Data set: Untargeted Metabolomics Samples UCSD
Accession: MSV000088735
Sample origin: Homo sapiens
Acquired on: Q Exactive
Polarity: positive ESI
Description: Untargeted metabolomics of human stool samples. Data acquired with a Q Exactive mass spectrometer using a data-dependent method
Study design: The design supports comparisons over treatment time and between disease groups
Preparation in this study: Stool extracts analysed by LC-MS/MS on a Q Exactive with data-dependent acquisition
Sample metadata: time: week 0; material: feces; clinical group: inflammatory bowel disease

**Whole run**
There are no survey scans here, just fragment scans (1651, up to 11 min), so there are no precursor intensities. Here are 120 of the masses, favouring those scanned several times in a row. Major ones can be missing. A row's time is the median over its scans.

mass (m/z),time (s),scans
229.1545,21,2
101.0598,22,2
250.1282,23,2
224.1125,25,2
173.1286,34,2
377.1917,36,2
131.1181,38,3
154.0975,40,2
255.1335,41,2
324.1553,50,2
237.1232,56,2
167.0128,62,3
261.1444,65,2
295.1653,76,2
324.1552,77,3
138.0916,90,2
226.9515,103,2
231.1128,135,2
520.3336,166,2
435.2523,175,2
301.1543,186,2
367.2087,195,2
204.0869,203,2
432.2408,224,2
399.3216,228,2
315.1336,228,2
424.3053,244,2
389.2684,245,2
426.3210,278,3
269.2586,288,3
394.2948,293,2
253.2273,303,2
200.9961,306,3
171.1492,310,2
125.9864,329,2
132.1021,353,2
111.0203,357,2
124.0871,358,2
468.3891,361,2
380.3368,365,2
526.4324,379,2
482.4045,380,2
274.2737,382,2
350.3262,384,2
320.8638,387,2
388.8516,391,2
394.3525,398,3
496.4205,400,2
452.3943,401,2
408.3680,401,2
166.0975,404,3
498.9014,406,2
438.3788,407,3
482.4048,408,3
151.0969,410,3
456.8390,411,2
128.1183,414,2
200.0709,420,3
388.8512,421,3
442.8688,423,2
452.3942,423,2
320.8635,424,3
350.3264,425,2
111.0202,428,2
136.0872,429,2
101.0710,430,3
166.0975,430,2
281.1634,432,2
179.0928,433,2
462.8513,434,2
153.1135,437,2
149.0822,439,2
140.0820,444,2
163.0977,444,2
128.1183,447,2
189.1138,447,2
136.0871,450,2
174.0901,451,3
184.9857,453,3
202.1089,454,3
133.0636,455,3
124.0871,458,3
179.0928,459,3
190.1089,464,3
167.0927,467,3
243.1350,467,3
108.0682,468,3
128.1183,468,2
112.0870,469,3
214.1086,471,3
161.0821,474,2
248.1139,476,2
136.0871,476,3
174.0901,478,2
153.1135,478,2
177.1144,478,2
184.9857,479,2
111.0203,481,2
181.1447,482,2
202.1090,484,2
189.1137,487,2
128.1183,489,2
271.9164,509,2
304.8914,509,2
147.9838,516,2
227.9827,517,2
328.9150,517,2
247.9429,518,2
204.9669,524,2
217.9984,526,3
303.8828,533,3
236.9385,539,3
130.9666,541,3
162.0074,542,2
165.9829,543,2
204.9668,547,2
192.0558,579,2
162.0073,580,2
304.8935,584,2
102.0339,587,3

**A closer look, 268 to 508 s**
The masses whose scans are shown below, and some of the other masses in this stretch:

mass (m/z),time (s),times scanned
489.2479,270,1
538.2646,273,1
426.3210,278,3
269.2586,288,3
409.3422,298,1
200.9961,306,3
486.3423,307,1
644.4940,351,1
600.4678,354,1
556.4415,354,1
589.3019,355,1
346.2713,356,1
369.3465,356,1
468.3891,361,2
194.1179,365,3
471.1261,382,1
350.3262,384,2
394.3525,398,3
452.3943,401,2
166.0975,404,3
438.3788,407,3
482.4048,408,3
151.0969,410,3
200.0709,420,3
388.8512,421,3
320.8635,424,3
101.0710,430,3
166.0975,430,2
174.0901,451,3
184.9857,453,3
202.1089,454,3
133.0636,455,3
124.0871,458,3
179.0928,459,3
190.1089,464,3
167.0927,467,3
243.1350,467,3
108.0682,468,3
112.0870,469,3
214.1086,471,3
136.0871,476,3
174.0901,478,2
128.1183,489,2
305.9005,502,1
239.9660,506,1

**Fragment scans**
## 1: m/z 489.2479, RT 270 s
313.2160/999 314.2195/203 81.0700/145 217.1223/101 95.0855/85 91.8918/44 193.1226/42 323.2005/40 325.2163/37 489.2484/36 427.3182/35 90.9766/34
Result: Ion formula probably C27H37O8+. Confidence 0.77.

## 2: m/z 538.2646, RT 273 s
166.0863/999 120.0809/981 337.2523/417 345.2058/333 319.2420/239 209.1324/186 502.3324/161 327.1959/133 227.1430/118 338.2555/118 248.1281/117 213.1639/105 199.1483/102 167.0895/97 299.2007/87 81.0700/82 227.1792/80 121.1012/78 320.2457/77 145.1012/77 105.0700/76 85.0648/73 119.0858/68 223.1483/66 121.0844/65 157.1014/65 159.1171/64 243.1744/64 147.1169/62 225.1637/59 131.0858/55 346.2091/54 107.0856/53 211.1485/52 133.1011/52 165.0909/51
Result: Ion formula probably C27H40NO10+. Confidence 0.50.

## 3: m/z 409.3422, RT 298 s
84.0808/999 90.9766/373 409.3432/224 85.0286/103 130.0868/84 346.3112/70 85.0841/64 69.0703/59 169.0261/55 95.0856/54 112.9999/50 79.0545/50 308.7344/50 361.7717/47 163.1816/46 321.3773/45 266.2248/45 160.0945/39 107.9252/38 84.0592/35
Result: Assigned product ions: 130.0868 C6H12NO2+, 85.0286 C4H5O2+, 84.0808 C5H10N+. Probably FA 18:2 amide of lysine, C24H44N2O3, as [M+H]+. Confidence 0.86.

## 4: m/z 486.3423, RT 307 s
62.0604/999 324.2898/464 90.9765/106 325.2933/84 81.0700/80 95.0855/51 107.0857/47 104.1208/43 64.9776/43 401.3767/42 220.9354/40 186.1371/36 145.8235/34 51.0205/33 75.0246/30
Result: Ion formula probably C26H48NO7+. Confidence 0.81.
Candidates for C26H47NO7 [M+H]+, with the chance of each:
[(2S,3S,4R)-2-acetamido-3,4-diacetyloxyoctadecyl] acetate, CCCCCCCCCCCCCCC(OC(C)=O)C(OC(C)=O)C(COC(C)=O)NC(C)=O, p=0.36
other, p=0.64

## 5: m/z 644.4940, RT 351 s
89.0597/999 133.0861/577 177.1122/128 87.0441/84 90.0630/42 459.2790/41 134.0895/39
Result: Ion C32H70NO11+, likely [M+NH4]+ of C32H66O11; structure open. Confidence 0.89. Likely class: Organooxygen compounds.
Candidates for C32H66O11 [M+NH4]+, with the chance of each:
CCCCCCCCCCCCOCCOCCOCCOCCOCCOCCOCCOCCOCCOCCO, p=0.37
CC(C)CC(C)CC(CC(C)C)OCCOCCOCCOCCOCCOCCOCCOCCOCCOCCO, p=0.06
CCCCCCCCCCC(C)OCCOCCOCCOCCOCCOCCOCCOCCOCCOCCO (in silico), p=0.04
other, p=0.53

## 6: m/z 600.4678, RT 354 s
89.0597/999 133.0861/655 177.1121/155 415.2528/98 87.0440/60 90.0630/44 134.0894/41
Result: Assigned ions: 177.1121 C8H17O4+, 133.0861 C6H13O3+, 89.0597 C4H9O2+. [M+NH4]+ of C30H62O10; probably Polidocanol, CCCCCCCCCCCCOCCOCCOCCOCCOCCOCCOCCOCCOCCO or a near isomer. Confidence 0.85. Likely class: Organooxygen compounds.

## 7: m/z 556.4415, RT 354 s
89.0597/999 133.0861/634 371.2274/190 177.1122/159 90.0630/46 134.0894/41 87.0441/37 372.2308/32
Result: Fragment formulas: 371.2274 C16H35O9+, 133.0861 C6H13O3+, 89.0597 C4H9O2+. [M+NH4]+ of C28H58O9; probably Octaethylene glycol monododecyl ether, CCCCCCCCCCCCOCCOCCOCCOCCOCCOCCOCCOCCO or a near isomer. Confidence 0.74. Likely class: Organooxygen compounds.

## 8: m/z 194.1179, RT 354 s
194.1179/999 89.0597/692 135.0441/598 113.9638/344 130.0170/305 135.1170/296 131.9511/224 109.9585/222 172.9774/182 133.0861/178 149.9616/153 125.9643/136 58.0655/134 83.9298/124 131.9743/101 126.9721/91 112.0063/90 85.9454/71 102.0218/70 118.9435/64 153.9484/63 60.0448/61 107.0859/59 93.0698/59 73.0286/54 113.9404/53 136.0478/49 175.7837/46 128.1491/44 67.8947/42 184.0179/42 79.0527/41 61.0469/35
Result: Ion formula probably C11H16NO2+. This spectrum alone may not be enough to confirm it.

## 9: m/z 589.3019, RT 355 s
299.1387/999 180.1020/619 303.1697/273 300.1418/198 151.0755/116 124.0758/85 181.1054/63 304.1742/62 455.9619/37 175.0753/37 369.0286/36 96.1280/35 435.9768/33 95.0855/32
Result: Assigned product ions: 299.1387 C17H19N2O3+, 180.1020 C10H14NO2+. Tentatively C=CC1=C(C)C(Cc2[nH]c(Cc3[nH]c(C=C4NC(=O)C(C)=C4CC)c(C)c3CCC(=O)O)c(CCC(=O)O)c2C)NC1=O or a related isomer (C33H40N4O6, [M+H]+). Confidence 0.51.

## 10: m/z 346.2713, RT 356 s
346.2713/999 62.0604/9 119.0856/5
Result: Tentatively the lipid NAE 18:2 (C20H37NO2, [M+Na]+). Another ion of the same compound would help confirm this. Confidence 0.64.

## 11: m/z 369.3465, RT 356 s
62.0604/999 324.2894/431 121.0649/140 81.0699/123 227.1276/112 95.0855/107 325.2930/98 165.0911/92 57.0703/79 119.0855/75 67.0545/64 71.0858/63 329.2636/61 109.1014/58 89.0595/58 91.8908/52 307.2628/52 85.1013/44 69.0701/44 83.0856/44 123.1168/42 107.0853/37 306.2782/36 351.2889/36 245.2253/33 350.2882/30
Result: Fragments: 324.2894 C20H38NO2+, 121.0649 C8H9O+, 81.0699 C6H9+, 62.0604 C2H8NO+. Ion formula probably C22H45N2O2+. Confidence 0.58.

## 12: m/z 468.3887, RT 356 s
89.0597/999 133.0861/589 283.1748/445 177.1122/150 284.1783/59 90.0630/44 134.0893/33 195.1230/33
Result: Ion C24H54NO7+, likely [M+NH4]+ of C24H50O7; structure open. Confidence 0.84.
Candidates for C24H50O7 [M+NH4]+, with the chance of each:
Hexaethylene glycol monododecyl ether, CCCCCCCCCCCCOCCOCCOCCOCCOCCOCCO, p=0.38
CCCCCCCCCCC(C)OCCOCCOCCOCCOCCOCCO (in silico), p=0.05
other, p=0.57

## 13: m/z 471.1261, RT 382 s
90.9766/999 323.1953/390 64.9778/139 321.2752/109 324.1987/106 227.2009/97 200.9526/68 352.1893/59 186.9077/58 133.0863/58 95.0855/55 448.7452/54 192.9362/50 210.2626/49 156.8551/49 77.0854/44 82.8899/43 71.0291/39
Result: Fragments with one fitting formula: 133.0863 C6H13O3+, 95.0855 C7H11+.

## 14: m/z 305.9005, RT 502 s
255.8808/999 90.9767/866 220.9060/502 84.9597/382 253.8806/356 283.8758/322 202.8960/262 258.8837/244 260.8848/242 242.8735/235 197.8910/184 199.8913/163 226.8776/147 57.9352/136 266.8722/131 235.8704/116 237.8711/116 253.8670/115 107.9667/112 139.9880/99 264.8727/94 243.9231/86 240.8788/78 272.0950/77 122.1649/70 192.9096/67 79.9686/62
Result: Likely inorganic or metal-containing ion. Confidence 0.80.

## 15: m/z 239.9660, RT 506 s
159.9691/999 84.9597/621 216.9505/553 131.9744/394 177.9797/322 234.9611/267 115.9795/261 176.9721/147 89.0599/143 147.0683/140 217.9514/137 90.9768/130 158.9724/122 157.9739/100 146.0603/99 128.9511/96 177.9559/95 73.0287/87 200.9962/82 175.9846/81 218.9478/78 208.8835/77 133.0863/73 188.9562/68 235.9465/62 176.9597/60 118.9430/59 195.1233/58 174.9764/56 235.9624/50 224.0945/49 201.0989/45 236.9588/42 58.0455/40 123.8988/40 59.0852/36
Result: Likely inorganic or metal-containing ion. Confidence 0.80.

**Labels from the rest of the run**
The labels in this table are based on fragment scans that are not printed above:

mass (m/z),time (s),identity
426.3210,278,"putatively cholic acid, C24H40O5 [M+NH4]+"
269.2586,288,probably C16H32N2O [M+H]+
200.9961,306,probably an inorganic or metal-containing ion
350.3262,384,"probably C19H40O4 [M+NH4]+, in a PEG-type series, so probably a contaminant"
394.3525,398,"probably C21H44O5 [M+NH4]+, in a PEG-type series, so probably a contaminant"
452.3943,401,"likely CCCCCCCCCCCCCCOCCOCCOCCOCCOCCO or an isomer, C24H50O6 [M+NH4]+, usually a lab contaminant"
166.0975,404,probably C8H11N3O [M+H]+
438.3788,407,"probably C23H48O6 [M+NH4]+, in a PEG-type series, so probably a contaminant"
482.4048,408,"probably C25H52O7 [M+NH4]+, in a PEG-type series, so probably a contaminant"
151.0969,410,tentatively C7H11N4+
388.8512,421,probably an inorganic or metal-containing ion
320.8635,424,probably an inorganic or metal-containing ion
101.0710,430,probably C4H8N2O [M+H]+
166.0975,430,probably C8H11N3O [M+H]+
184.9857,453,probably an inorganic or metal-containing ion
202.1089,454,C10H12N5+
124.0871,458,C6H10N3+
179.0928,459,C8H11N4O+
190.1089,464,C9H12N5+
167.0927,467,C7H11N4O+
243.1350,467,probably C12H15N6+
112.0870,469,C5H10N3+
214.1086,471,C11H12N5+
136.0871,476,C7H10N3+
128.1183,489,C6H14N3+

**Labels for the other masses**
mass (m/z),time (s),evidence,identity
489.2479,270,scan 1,tentatively C27H37O8+
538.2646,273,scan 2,tentatively C27H40NO10+
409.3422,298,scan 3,"likely FA 18:2 amide of lysine, C24H44N2O3 [M+H]+"
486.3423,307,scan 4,tentatively C26H48NO7+
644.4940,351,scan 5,"probably C32H66O11 [M+NH4]+, in a PEG-type series, so probably a contaminant"
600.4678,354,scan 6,"likely Polidocanol or an isomer, C30H62O10 [M+NH4]+, usually a lab contaminant"
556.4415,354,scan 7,"likely Octaethylene glycol monododecyl ether or an isomer, C28H58O9 [M+NH4]+, usually a lab contaminant"
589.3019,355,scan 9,"tentatively C=CC1=C(C)C(Cc2[nH]c(Cc3[nH]c(C=C4NC(=O)C(C)=C4CC)c(C)c3CCC(=O)O)c(CCC(=O)O)c2C)NC1=O or an isomer, C33H40N4O6 [M+H]+"
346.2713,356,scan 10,"tentatively NAE 18:2, C20H37NO2 [M+Na]+"
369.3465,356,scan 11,tentatively C22H45N2O2+
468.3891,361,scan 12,"probably C24H50O7 [M+NH4]+, in a PEG-type series, so probably a contaminant"
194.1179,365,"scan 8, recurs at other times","tentatively C11H16NO2+ (perhaps background, or a peak's tail)"
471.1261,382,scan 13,unlabelled
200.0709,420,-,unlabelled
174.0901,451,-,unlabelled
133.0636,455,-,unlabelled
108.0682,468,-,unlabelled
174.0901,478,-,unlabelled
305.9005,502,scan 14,probably an inorganic or metal-containing ion
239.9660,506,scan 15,probably an inorganic or metal-containing ion